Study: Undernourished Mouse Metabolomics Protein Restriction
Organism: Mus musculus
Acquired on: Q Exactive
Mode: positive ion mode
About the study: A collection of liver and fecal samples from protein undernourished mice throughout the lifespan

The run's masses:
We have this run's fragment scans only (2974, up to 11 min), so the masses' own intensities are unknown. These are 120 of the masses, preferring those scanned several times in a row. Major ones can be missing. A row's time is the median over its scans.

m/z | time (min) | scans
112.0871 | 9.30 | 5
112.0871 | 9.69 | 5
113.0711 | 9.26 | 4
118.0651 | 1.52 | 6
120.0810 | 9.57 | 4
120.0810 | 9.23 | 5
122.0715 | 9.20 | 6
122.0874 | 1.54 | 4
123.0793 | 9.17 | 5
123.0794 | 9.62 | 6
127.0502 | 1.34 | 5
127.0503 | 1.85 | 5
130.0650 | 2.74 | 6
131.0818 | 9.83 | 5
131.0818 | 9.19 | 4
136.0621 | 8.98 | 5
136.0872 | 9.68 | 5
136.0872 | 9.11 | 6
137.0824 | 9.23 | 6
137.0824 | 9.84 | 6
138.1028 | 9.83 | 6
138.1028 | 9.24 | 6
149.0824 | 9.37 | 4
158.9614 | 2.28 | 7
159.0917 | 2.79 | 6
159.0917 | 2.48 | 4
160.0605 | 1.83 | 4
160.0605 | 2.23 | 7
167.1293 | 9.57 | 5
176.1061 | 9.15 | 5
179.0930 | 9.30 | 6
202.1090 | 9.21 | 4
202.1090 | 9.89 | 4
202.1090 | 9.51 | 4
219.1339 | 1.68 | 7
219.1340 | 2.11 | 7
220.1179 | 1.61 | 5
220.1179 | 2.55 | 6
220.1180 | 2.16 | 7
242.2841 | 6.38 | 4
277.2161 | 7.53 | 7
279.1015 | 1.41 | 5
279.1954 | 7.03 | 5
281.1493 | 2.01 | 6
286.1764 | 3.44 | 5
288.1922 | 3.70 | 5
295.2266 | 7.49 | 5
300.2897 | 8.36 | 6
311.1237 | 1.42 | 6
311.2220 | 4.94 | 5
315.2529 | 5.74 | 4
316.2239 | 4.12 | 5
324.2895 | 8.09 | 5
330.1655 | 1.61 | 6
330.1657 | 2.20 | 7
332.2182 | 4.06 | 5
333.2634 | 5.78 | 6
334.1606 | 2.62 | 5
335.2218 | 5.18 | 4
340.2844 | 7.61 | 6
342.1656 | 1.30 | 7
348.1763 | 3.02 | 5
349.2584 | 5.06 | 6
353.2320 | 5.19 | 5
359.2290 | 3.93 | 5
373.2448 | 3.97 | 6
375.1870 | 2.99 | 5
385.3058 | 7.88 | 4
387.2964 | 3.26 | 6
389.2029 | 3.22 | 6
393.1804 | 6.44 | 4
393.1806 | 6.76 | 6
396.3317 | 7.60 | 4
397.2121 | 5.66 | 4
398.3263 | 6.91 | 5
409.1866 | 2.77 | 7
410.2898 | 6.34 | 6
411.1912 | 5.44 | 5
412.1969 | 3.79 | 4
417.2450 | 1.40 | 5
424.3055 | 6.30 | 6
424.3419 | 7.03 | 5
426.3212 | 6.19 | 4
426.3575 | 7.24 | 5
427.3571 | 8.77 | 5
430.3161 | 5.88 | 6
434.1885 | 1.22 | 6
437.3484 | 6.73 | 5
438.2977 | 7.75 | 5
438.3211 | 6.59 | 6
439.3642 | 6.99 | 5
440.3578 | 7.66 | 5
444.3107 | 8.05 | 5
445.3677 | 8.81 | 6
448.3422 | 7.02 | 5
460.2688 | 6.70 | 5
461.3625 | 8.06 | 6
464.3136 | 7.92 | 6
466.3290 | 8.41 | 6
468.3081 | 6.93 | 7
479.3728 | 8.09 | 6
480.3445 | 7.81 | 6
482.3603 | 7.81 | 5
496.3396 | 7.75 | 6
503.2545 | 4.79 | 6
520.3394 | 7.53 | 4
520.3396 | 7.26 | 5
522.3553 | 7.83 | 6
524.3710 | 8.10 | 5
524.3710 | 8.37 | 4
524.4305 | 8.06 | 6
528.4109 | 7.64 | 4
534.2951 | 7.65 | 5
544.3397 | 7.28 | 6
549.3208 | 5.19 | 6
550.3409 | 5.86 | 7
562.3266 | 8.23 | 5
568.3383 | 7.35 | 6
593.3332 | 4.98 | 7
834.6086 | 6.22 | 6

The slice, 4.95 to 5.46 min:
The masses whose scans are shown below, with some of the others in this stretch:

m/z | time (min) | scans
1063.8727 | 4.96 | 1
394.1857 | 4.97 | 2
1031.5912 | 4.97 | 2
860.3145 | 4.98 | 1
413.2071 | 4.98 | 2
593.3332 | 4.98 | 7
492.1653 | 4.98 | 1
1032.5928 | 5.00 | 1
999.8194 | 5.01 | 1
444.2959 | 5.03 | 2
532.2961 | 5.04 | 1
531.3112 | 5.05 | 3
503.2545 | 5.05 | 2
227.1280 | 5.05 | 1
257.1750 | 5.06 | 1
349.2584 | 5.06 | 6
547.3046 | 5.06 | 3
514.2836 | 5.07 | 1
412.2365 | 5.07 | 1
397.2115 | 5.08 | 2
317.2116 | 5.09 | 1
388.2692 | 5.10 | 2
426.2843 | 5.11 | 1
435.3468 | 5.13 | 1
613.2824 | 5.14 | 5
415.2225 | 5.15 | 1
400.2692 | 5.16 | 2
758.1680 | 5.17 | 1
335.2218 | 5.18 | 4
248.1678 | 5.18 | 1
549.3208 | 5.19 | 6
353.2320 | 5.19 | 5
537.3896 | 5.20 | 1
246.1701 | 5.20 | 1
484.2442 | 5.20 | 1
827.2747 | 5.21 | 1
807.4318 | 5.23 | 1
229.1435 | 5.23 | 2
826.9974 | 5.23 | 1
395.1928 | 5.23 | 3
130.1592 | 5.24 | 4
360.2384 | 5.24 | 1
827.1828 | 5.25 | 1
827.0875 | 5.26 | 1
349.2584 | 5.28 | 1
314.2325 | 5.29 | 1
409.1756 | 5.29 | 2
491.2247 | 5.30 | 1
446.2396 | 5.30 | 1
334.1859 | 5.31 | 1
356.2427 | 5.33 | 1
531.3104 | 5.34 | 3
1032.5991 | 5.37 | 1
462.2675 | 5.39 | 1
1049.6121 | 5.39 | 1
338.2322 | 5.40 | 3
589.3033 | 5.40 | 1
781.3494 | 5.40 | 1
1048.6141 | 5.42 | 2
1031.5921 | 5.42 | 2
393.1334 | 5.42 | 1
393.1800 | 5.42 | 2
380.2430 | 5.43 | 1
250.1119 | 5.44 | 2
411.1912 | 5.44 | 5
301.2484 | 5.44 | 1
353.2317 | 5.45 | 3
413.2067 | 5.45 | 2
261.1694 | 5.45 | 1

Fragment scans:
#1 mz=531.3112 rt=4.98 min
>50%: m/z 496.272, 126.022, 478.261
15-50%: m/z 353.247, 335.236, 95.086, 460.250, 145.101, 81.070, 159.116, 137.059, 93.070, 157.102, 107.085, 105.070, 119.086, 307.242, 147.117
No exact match. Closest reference: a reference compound, CC(CCC(=O)O)C1CCC2C3C(O)CC4CC(NCCS(=O)(=O)O)CCC4(C)C3CC(O)C12C ([M+NH4]+ 533.3255), shifted by -2.0157 (-H2). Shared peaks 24, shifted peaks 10. Formula C26H43NO7S, [M+NH4]+. The formula is firmer than the structure.
Fragment ions:
81.070 = C6H9+
93.070 = C7H9+
95.086 = C7H11+
105.070 = C8H9+
107.085 = C8H11+
119.086 = C9H11+
126.022 = C2H8NO3S+
145.101 = C11H13+
147.117 = C11H15+
157.102 = C12H13+
159.116 = C12H15+
460.250 = C26H38NO4S+
478.261 = C26H40NO5S+
496.272 = C26H42NO6S+

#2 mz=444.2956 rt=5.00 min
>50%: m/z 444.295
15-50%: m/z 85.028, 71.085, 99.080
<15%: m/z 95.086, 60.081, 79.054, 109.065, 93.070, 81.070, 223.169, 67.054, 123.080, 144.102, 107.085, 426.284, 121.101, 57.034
Likely formula C23H41NO7 ([M+H]+, ion C23H42NO7+). Class: Fatty Acyls.
Fragment ions:
57.034 = C3H5O+
60.081 = C3H10N+
67.054 = C5H7+
71.085 = C5H11+
79.054 = C6H7+
81.070 = C6H9+
85.028 = C4H5O2+
93.070 = C7H9+
95.086 = C7H11+
99.080 = C6H11O+
107.085 = C8H11+
109.065 = C7H9O+
121.101 = C9H13+
123.080 = C8H11O+
144.102 = C7H14NO2+
223.169 = C14H23O2+
426.284 = C23H40NO6+
444.295 = precursor

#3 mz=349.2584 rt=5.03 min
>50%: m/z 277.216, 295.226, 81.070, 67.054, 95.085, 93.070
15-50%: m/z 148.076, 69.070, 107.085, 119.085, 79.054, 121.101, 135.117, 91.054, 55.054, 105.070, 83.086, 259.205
Likely formula C18H36O6 ([M+H]+, ion C18H37O6+). Class: Fatty Acyls.
Candidates for C18H36O6 [M+H]+, with the chance of each:
9,10,12,13-Tetrahydroxyoctadecanoic acid, CCCCCC(O)C(O)CC(O)C(O)CCCCCCCC(=O)O: 0.19
O=C(O)CCCCCCCC(O)CCC(O)C(O)CCCCCO (in silico): 0.05
none of these: 0.76
Fragment ions:
55.054 = C4H7+
67.054 = C5H7+
69.070 = C5H9+
79.054 = C6H7+
81.070 = C6H9+
83.086 = C6H11+
91.054 = C7H7+
93.070 = C7H9+
95.085 = C7H11+
105.070 = C8H9+
107.085 = C8H11+
119.085 = C9H11+
121.101 = C9H13+
135.117 = C10H15+
259.205 = C18H27O+
277.216 = C18H29O2+
295.226 = C18H31O3+

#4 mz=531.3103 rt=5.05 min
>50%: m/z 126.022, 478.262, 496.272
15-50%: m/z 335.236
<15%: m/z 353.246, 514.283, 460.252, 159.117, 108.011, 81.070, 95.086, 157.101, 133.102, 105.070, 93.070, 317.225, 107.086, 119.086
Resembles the [M+NH4]+ spectrum of a known compound (CC(CCC(=O)O)C1CCC2C3C(O)CC4CC(NCCS(=O)(=O)O)CCC4(C)C3CC(O)C12C, m/z 533.3255); the precursor differs by -H2. (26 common, 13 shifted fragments) Likely C26H43NO7S, observed as [M+NH4]+. Suggests two fewer hydrogens (one more ring or double bond). The scaffold is a hypothesis.
Fragment ions:
81.070 = C6H9+
93.070 = C7H9+
95.086 = C7H11+
105.070 = C8H9+
107.086 = C8H11+
108.011 = C2H6NO2S+
119.086 = C9H11+
126.022 = C2H8NO3S+
133.102 = C10H13+
157.101 = C12H13+
159.117 = C12H15+
460.252 = C26H38NO4S+
478.262 = C26H40NO5S+
496.272 = C26H42NO6S+
514.283 = C26H44NO7S+

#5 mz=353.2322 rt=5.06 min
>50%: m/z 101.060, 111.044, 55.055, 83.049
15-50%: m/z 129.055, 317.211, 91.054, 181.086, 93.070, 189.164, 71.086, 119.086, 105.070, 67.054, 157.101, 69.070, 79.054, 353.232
The ion is C20H33O5+.
Fragment ions:
55.055 = C4H7+
67.054 = C5H7+
69.070 = C5H9+
71.086 = C5H11+
79.054 = C6H7+
83.049 = C5H7O+
91.054 = C7H7+
93.070 = C7H9+
101.060 = C5H9O2+
105.070 = C8H9+
111.044 = C6H7O2+
119.086 = C9H11+
129.055 = C6H9O3+
157.101 = C12H13+
181.086 = C10H13O3+
189.164 = C14H21+
317.211 = C20H29O3+
353.232 = precursor

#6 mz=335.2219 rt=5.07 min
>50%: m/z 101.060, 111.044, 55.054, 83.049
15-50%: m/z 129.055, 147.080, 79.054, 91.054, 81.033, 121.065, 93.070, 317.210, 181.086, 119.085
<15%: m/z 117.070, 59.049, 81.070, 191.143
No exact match. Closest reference: a known compound, CCC=CCC(O)C=CC1C(O)CC2OC(=CCCCC(=O)O)CC21 ([M+H]+ 351.2166), shifted by -15.9949 (-O). 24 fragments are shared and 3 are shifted. So [M+H]+ of C20H30O4. The formula is firmer than the structure.
Fragment ions:
55.054 = C4H7+
79.054 = C6H7+
81.070 = C6H9+
83.049 = C5H7O+
91.054 = C7H7+
93.070 = C7H9+
101.060 = C5H9O2+
111.044 = C6H7O2+
117.070 = C9H9+
119.085 = C9H11+
121.065 = C8H9O+
129.055 = C6H9O3+
147.080 = C10H11O+
181.086 = C10H13O3+
317.210 = C20H29O3+

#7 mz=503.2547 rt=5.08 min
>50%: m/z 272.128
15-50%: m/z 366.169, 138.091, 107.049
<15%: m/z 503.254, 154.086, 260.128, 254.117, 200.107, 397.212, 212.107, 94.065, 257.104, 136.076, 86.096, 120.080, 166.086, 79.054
Best ion formula, uncertain: C30H35N2O5+.
Fragment ions:
107.049 = C7H7O+
138.091 = C8H12NO+
154.086 = C8H12NO2+
200.107 = C13H14NO+
254.117 = C16H16NO2+
260.128 = C15H18NO3+
272.128 = C16H18NO3+
366.169 = C22H24NO4+
397.212 = C23H29N2O4+
503.254 = precursor

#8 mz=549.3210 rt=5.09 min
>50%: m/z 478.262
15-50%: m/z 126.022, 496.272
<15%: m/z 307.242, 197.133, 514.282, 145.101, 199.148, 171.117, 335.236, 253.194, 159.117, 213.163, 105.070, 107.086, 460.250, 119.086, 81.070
Tentatively CC(CC(O)C(=O)NCCS(=O)(=O)O)C1CCC2C3C(O)CC4CC(O)CCC4(C)C3CC(O)C12C or a related isomer (C26H45NO8S, [M+NH4]+).
Candidates for C26H45NO8S [M+NH4]+, with the chance of each:
CC(CC(O)C(=O)NCCS(=O)(=O)O)C1CCC2C3C(O)CC4CC(O)CCC4(C)C3CC(O)C12C: 0.25
CC(CC(O)C(=O)NCCS(=O)(=O)O)C1CC(O)C2C3C(O)CC4CC(O)CCC4(C)C3CCC12C: 0.07
none of these: 0.68
Fragment ions:
81.070 = C6H9+
105.070 = C8H9+
107.086 = C8H11+
119.086 = C9H11+
126.022 = C2H8NO3S+
145.101 = C11H13+
159.117 = C12H15+
171.117 = C13H15+
197.133 = C15H17+
199.148 = C15H19+
213.163 = C16H21+
253.194 = C19H25+
460.250 = C26H38NO4S+
478.262 = C26H40NO5S+
496.272 = C26H42NO6S+
514.282 = C26H44NO7S+

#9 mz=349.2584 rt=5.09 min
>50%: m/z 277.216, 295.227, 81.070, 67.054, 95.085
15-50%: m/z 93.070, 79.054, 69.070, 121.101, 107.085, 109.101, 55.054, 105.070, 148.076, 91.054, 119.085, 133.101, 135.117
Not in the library, but it fragments like FA 18:1;O2 offset by +34.0055 = +H2O2. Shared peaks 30, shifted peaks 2. Ion C18H37O6+, neutral C18H36O6. The formula is firmer than the structure.
Fragment ions:
55.054 = C4H7+
67.054 = C5H7+
69.070 = C5H9+
79.054 = C6H7+
81.070 = C6H9+
91.054 = C7H7+
93.070 = C7H9+
95.085 = C7H11+
105.070 = C8H9+
107.085 = C8H11+
109.101 = C8H13+
119.085 = C9H11+
121.101 = C9H13+
135.117 = C10H15+
295.227 = C18H31O3+

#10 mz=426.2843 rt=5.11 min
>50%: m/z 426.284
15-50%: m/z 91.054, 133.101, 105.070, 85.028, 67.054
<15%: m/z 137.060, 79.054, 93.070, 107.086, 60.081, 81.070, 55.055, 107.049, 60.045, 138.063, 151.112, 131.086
Appears at about the same time as scan 2, and together they fit one molecule, C23H41NO7, as [M+H]+ there and [M+H-H2O]+ here. Going by this scan only: CAR 16:3;O2, C23H39NO6, [M+H]+; acylcarnitine by its class-specific fragments.
Fragment ions:
55.055 = C4H7+
60.045 = C2H6NO+
60.081 = C3H10N+
67.054 = C5H7+
79.054 = C6H7+
81.070 = C6H9+
85.028 = C4H5O2+
91.054 = C7H7+
93.070 = C7H9+
105.070 = C8H9+
107.049 = C7H7O+
107.086 = C8H11+
131.086 = C10H11+
133.101 = C10H13+
137.060 = C8H9O2+
151.112 = C10H15O+
426.284 = precursor

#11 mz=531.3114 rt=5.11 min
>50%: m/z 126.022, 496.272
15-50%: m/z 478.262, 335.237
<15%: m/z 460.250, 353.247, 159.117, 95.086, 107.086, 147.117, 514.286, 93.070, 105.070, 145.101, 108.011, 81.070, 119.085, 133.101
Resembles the [M+NH4]+ spectrum of a known compound (CC(CCC(=O)O)C1CCC2C3C(O)CC4CC(NCCS(=O)(=O)O)CCC4(C)C3CCC12C, m/z 517.3306); the precursor differs by +O -H2. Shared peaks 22, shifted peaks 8. Formula C26H43NO7S, [M+NH4]+. Reads as CH2 oxidized to a carbonyl. The link is tentative.
Fragment ions:
81.070 = C6H9+
93.070 = C7H9+
95.086 = C7H11+
105.070 = C8H9+
107.086 = C8H11+
108.011 = C2H6NO2S+
119.085 = C9H11+
126.022 = C2H8NO3S+
133.101 = C10H13+
145.101 = C11H13+
147.117 = C11H15+
159.117 = C12H15+
460.250 = C26H38NO4S+
478.262 = C26H40NO5S+
496.272 = C26H42NO6S+

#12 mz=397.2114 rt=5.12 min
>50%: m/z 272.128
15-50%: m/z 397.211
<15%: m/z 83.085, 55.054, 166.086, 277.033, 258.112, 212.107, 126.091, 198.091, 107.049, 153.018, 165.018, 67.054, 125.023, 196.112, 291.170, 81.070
The ion is C23H29N2O4+.
Fragment ions:
55.054 = C4H7+
83.085 = C6H11+
107.049 = C7H7O+
126.091 = C7H12NO+
153.018 = C7H5O4+
165.018 = C8H5O4+
166.086 = C9H12NO2+
198.091 = C13H12NO+
212.107 = C14H14NO+
258.112 = C15H16NO3+
272.128 = C16H18NO3+
397.211 = precursor

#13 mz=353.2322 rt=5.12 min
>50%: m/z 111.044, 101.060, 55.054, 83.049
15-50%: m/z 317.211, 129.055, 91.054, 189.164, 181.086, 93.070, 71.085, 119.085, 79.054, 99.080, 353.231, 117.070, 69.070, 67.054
The ion is C20H33O5+.
Fragment ions:
55.054 = C4H7+
67.054 = C5H7+
69.070 = C5H9+
71.085 = C5H11+
79.054 = C6H7+
83.049 = C5H7O+
91.054 = C7H7+
93.070 = C7H9+
99.080 = C6H11O+
101.060 = C5H9O2+
111.044 = C6H7O2+
117.070 = C9H9+
119.085 = C9H11+
129.055 = C6H9O3+
181.086 = C10H13O3+
189.164 = C14H21+
317.211 = C20H29O3+
353.231 = precursor

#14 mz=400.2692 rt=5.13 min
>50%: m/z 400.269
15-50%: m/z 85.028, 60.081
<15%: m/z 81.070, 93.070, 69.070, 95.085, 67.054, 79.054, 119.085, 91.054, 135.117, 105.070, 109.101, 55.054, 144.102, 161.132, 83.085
CAR 14:2;O2, C21H37NO6, [M+H]+; acylcarnitine by its class-specific fragments.
Fragment ions:
55.054 = C4H7+
60.081 = C3H10N+
67.054 = C5H7+
69.070 = C5H9+
79.054 = C6H7+
81.070 = C6H9+
83.085 = C6H11+
85.028 = C4H5O2+
91.054 = C7H7+
93.070 = C7H9+
95.085 = C7H11+
105.070 = C8H9+
109.101 = C8H13+
119.085 = C9H11+
135.117 = C10H15+
144.102 = C7H14NO2+
161.132 = C12H17+
400.269 = precursor

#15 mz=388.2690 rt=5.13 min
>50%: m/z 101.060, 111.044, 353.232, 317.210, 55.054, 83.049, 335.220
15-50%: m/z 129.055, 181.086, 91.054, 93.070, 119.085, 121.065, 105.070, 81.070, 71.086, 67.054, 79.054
Tentatively 6-keto-PGF1a, CCCCCC(O)C=CC1C(O)CC(O)C1CC(=O)CCCCC(=O)O (C20H34O6, [M+NH4]+). Class: Fatty Acyls.
Candidates for C20H34O6 [M+NH4]+, with the chance of each:
6-keto-PGF1a, CCCCCC(O)C=CC1C(O)CC(O)C1CC(=O)CCCCC(=O)O: 0.61
CCCCCC(O)C=CC1C(O)CC2OC(C(O)CCCC(=O)O)CC21: 0.05
CCCCCC=CCC(O)C=CC(O)C1CC(O)C(CCCC(=O)O)O1: 0.04
none of these: 0.30
Fragment ions:
55.054 = C4H7+
67.054 = C5H7+
71.086 = C5H11+
79.054 = C6H7+
81.070 = C6H9+
83.049 = C5H7O+
91.054 = C7H7+
93.070 = C7H9+
101.060 = C5H9O2+
105.070 = C8H9+
111.044 = C6H7O2+
119.085 = C9H11+
121.065 = C8H9O+
129.055 = C6H9O3+
181.086 = C10H13O3+
317.210 = C20H29O3+
335.220 = C20H31O4+
353.232 = C20H33O5+

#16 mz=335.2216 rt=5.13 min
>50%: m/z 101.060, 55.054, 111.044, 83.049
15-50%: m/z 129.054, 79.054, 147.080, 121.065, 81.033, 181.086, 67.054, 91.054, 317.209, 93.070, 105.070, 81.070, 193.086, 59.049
Elutes with scan 15, and together they fit one molecule, C20H34O6, as [M+NH4]+ there and [M+H-2H2O]+ here. That would make the ion C20H31O4+.
Fragment ions:
55.054 = C4H7+
67.054 = C5H7+
79.054 = C6H7+
81.070 = C6H9+
83.049 = C5H7O+
91.054 = C7H7+
93.070 = C7H9+
101.060 = C5H9O2+
105.070 = C8H9+
111.044 = C6H7O2+
121.065 = C8H9O+
129.054 = C6H9O3+
147.080 = C10H11O+
181.086 = C10H13O3+

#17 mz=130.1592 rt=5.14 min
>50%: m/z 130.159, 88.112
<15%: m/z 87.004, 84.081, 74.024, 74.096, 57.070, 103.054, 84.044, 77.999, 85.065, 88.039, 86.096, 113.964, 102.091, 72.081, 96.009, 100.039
The ion is C8H20N+. Class: Organonitrogen compounds.
Fragment ions:
57.070 = C4H9+
74.096 = C4H12N+
88.112 = C5H14N+
130.159 = precursor

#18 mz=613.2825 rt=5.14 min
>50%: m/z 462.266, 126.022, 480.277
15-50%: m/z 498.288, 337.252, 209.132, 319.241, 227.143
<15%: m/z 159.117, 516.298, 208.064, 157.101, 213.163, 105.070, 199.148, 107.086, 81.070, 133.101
The ion is C26H49N2O10S2+. Class: Steroids and steroid derivatives.
Fragment ions:
81.070 = C6H9+
105.070 = C8H9+
107.086 = C8H11+
126.022 = C2H8NO3S+
133.101 = C10H13+
157.101 = C12H13+
159.117 = C12H15+
199.148 = C15H19+
208.064 = C7H14NO4S+
213.163 = C16H21+
227.143 = C16H19O+
516.298 = C26H46NO7S+

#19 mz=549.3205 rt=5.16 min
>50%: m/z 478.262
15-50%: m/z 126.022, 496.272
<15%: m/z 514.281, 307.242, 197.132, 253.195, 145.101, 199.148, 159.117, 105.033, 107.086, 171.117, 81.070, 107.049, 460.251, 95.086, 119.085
Tentatively CC(CC(O)C(=O)NCCS(=O)(=O)O)C1CCC2C3C(O)CC4CC(O)CCC4(C)C3CC(O)C12C or a related isomer (C26H45NO8S, [M+NH4]+). Class: Steroids and steroid derivatives.
Candidates for C26H45NO8S [M+NH4]+, with the chance of each:
CC(CC(O)C(=O)NCCS(=O)(=O)O)C1CCC2C3C(O)CC4CC(O)CCC4(C)C3CC(O)C12C: 0.25
CC(CC(O)C(=O)NCCS(=O)(=O)O)C1CC(O)C2C3C(O)CC4CC(O)CCC4(C)C3CCC12C: 0.07
none of these: 0.68
Fragment ions:
81.070 = C6H9+
95.086 = C7H11+
105.033 = C7H5O+
107.049 = C7H7O+
107.086 = C8H11+
119.085 = C9H11+
126.022 = C2H8NO3S+
145.101 = C11H13+
159.117 = C12H15+
171.117 = C13H15+
197.132 = C15H17+
199.148 = C15H19+
253.195 = C19H25+
460.251 = C26H38NO4S+
478.262 = C26H40NO5S+
496.272 = C26H42NO6S+
514.281 = C26H44NO7S+

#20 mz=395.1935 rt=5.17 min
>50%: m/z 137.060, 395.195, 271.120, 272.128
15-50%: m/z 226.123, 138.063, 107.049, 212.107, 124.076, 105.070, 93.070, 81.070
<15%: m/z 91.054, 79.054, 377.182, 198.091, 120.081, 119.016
Losses from the precursor: H2O to 377.182. Fragments with one fitting formula: 124.076 C7H10NO+, 120.081 C8H10N+, 107.049 C7H7O+, 105.070 C8H9+, 93.070 C7H9+, 91.054 C7H7+, 81.070 C6H9+, 79.054 C6H7+. Ranked ion formulas (unconfirmed): C18H27N4O6+ 0.10. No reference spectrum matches.

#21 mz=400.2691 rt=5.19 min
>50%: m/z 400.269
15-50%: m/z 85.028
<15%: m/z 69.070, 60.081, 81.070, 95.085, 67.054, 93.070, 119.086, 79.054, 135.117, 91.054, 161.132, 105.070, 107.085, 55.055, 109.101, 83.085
acylcarnitine; CAR 14:2;O2; C21H37NO6; [M+H]+.
Fragment ions:
55.055 = C4H7+
60.081 = C3H10N+
67.054 = C5H7+
69.070 = C5H9+
79.054 = C6H7+
81.070 = C6H9+
83.085 = C6H11+
85.028 = C4H5O2+
91.054 = C7H7+
93.070 = C7H9+
95.085 = C7H11+
105.070 = C8H9+
107.085 = C8H11+
109.101 = C8H13+
119.086 = C9H11+
135.117 = C10H15+
161.132 = C12H17+
400.269 = precursor

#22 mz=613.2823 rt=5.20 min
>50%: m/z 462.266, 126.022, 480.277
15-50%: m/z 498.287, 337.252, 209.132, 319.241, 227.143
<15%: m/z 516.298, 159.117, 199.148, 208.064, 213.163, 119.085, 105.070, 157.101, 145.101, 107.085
The ion is C26H49N2O10S2+. Class: Steroids and steroid derivatives.
Fragment ions:
105.070 = C8H9+
107.085 = C8H11+
119.085 = C9H11+
126.022 = C2H8NO3S+
145.101 = C11H13+
157.101 = C12H13+
159.117 = C12H15+
199.148 = C15H19+
208.064 = C7H14NO4S+
213.163 = C16H21+
227.143 = C16H19O+
516.298 = C26H46NO7S+

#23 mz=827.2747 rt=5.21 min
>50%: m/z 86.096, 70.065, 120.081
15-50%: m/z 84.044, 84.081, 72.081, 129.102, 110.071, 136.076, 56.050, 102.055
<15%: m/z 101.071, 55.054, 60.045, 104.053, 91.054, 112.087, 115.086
Fragments with one fitting formula: 136.076 C8H10NO+, 129.102 C6H13N2O+, 120.081 C8H10N+, 115.086 C5H11N2O+, 112.087 C5H10N3+, 110.071 C5H8N3+, 102.055 C4H8NO2+, 101.071 C4H9N2O+, 91.054 C7H7+, 86.096 C5H12N+, 84.081 C5H10N+, 84.044 C4H6NO+, 72.081 C4H10N+, 70.065 C4H8N+, 60.045 C2H6NO+, 56.050 C3H6N+, 55.054 C4H7+. Possible markers: 136.076 (tyrosine immonium), 120.081 (phenylalanine immonium), 110.071 (histidine immonium). No confident formula. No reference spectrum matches.

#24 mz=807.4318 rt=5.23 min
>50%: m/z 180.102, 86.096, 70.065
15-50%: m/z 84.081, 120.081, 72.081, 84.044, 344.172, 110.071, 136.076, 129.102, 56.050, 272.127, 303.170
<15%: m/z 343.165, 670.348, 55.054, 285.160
Fragments with one fitting formula: 136.076 C8H10NO+, 129.102 C6H13N2O+, 120.081 C8H10N+, 110.071 C5H8N3+, 86.096 C5H12N+, 84.081 C5H10N+, 84.044 C4H6NO+, 72.081 C4H10N+, 70.065 C4H8N+, 56.050 C3H6N+, 55.054 C4H7+. Possible markers: 136.076 (tyrosine immonium), 120.081 (phenylalanine immonium), 110.071 (histidine immonium). No confident formula. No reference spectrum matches.

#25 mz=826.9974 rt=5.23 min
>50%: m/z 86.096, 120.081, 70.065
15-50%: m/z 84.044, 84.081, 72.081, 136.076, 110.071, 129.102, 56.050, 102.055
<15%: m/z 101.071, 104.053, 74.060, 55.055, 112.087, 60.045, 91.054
Fragments with one fitting formula: 136.076 C8H10NO+, 129.102 C6H13N2O+, 120.081 C8H10N+, 112.087 C5H10N3+, 110.071 C5H8N3+, 102.055 C4H8NO2+, 101.071 C4H9N2O+, 91.054 C7H7+, 86.096 C5H12N+, 84.081 C5H10N+, 84.044 C4H6NO+, 74.060 C3H8NO+, 72.081 C4H10N+, 70.065 C4H8N+, 60.045 C2H6NO+, 56.050 C3H6N+, 55.055 C4H7+. Possible markers: 136.076 (tyrosine immonium), 120.081 (phenylalanine immonium), 110.071 (histidine immonium). No confident formula. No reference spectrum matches.

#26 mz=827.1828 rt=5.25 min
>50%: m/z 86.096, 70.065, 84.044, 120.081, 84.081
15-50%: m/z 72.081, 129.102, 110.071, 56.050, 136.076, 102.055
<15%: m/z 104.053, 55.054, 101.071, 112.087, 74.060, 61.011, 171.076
Fragments with one fitting formula: 171.076 C7H11N2O3+, 136.076 C8H10NO+, 129.102 C6H13N2O+, 120.081 C8H10N+, 112.087 C5H10N3+, 110.071 C5H8N3+, 102.055 C4H8NO2+, 101.071 C4H9N2O+, 86.096 C5H12N+, 84.081 C5H10N+, 84.044 C4H6NO+, 74.060 C3H8NO+, 72.081 C4H10N+, 70.065 C4H8N+, 56.050 C3H6N+, 55.054 C4H7+. Possible markers: 136.076 (tyrosine immonium), 120.081 (phenylalanine immonium), 110.071 (histidine immonium). No confident formula. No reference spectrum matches.

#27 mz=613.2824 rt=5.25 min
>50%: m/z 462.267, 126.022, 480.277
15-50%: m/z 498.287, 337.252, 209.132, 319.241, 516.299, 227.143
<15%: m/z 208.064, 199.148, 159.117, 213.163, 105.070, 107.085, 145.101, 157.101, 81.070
The ion is C26H49N2O10S2+. Class: Steroids and steroid derivatives.
Fragment ions:
81.070 = C6H9+
105.070 = C8H9+
107.085 = C8H11+
126.022 = C2H8NO3S+
145.101 = C11H13+
157.101 = C12H13+
159.117 = C12H15+
199.148 = C15H19+
208.064 = C7H14NO4S+
213.163 = C16H21+
227.143 = C16H19O+
516.299 = C26H46NO7S+

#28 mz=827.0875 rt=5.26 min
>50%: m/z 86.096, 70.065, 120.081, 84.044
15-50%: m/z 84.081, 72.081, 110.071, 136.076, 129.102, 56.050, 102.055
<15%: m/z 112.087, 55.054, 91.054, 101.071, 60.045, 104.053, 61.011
Fragments with one fitting formula: 136.076 C8H10NO+, 129.102 C6H13N2O+, 120.081 C8H10N+, 112.087 C5H10N3+, 110.071 C5H8N3+, 102.055 C4H8NO2+, 101.071 C4H9N2O+, 91.054 C7H7+, 86.096 C5H12N+, 84.081 C5H10N+, 84.044 C4H6NO+, 72.081 C4H10N+, 70.065 C4H8N+, 60.045 C2H6NO+, 56.050 C3H6N+, 55.054 C4H7+. Possible markers: 136.076 (tyrosine immonium), 120.081 (phenylalanine immonium), 110.071 (histidine immonium). No confident formula. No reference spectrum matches.

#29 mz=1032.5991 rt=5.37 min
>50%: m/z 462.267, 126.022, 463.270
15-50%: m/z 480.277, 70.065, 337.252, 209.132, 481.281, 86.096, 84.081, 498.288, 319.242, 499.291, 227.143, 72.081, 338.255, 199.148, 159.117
Fragments with one fitting formula: 159.117 C12H15+, 86.096 C5H12N+, 84.081 C5H10N+, 72.081 C4H10N+, 70.065 C4H8N+. Possible markers: 86.096 (leucine or isoleucine immonium), 84.081 (lysine or pipecolate immonium), 70.065 (proline immonium). No confident formula. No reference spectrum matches.

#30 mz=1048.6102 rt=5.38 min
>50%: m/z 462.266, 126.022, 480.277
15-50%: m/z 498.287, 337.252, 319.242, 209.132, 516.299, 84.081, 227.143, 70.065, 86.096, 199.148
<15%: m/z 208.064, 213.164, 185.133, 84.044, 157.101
Fragments with one fitting formula: 157.101 C12H13+, 86.096 C5H12N+, 84.081 C5H10N+, 84.044 C4H6NO+, 70.065 C4H8N+. Possible markers: 86.096 (leucine or isoleucine immonium), 84.081 (lysine or pipecolate immonium), 70.065 (proline immonium). No confident formula. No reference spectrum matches.

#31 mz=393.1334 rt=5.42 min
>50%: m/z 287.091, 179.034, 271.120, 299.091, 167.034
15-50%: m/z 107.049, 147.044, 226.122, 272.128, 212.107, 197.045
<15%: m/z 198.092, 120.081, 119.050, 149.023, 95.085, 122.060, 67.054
Fragments with one fitting formula: 122.060 C7H8NO+, 120.081 C8H10N+, 107.049 C7H7O+, 95.085 C7H11+, 67.054 C5H7+. No confident formula. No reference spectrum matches.

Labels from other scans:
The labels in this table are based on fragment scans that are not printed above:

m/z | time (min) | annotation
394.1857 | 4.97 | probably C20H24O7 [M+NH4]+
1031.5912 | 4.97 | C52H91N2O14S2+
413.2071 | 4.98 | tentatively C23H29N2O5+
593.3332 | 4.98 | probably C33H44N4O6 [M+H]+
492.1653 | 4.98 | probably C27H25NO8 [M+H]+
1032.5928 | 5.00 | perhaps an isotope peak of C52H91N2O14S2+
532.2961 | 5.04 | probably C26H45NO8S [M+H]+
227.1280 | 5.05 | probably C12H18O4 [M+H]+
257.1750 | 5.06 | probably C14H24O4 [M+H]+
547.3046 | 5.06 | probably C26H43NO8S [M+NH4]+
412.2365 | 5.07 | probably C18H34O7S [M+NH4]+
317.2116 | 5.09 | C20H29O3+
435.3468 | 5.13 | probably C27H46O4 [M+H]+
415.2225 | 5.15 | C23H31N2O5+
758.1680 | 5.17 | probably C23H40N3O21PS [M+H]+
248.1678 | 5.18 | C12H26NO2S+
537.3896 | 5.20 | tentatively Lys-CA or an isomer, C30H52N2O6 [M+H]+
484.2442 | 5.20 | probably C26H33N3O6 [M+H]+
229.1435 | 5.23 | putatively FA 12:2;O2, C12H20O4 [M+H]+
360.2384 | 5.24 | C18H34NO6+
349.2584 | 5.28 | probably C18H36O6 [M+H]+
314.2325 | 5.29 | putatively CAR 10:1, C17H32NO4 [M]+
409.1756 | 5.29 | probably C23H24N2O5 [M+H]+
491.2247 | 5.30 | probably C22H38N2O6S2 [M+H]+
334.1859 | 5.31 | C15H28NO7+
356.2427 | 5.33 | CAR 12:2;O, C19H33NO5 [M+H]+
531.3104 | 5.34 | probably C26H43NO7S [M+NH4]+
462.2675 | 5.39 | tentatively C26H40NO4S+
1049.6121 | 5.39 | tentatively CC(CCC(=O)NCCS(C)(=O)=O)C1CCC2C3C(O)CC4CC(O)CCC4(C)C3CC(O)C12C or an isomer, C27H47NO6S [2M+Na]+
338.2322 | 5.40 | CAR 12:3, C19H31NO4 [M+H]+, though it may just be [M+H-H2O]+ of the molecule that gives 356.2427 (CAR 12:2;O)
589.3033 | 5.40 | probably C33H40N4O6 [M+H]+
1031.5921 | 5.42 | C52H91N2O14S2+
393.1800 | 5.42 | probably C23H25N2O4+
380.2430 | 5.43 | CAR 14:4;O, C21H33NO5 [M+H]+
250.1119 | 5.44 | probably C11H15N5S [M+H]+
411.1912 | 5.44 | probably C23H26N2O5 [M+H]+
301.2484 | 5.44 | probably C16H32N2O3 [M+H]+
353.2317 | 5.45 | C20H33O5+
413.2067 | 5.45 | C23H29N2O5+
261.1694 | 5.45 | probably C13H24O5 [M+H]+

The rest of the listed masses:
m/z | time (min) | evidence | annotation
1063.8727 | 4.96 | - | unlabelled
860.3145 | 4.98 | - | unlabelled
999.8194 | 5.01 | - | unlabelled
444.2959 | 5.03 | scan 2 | probably C23H41NO7 [M+H]+
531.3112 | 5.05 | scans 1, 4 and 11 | probably C26H43NO7S [M+NH4]+
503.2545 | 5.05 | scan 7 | tentatively C30H35N2O5+
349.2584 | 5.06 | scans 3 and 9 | probably C18H36O6 [M+H]+
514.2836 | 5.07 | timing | probably [M+H]+ of the molecule that gives 531.3112 (C26H43NO7S)
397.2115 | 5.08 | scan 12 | C23H29N2O4+
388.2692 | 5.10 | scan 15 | tentatively 6-keto-PGF1a, C20H34O6 [M+NH4]+
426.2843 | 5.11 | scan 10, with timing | CAR 16:3;O2, C23H39NO6 [M+H]+, though it may just be [M+H-H2O]+ of the molecule that gives 444.2959 (C23H41NO7)
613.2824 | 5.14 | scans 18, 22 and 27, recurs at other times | C26H49N2O10S2+ (perhaps background, or a peak's tail)
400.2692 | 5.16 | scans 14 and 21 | CAR 14:2;O2, C21H37NO6 [M+H]+
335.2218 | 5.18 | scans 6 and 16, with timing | probably [M+H-2H2O]+ of the molecule that gives 388.2692 (tentatively 6-keto-PGF1a)
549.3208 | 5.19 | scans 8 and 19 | tentatively CC(CC(O)C(=O)NCCS(=O)(=O)O)C1CCC2C3C(O)CC4CC(O)CCC4(C)C3CC(O)C12C or an isomer, C26H45NO8S [M+NH4]+
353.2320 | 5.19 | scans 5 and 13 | C20H33O5+
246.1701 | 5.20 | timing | probably [M+NH4]+ of the molecule that gives 229.1435 (putatively FA 12:2;O2)
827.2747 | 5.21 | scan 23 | unlabelled
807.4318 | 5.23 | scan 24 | unlabelled
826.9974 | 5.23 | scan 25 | unlabelled
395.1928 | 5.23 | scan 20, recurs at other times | unlabelled (perhaps background, or a peak's tail)
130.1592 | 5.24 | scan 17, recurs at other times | C8H20N+ (perhaps background, or a peak's tail)
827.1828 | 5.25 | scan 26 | unlabelled
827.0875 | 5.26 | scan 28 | unlabelled
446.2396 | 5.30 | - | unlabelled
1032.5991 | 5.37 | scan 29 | unlabelled
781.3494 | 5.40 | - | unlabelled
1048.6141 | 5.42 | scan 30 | unlabelled
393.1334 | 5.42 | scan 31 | unlabelled

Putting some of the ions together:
- At 5.05 min, 2 masses probably come from one molecule, C26H43NO7S: 531.3112 [M+NH4]+ and 514.2836 [M+H]+.
- At 5.10 min, 2 masses probably come from one molecule, tentatively 6-keto-PGF1a (C20H34O6): 388.2692 [M+NH4]+ and 335.2218 [M+H-2H2O]+.
- At 5.23 min, 2 masses probably come from one molecule, putatively FA 12:2;O2 (C12H20O4): 229.1435 [M+H]+ and 246.1701 [M+NH4]+.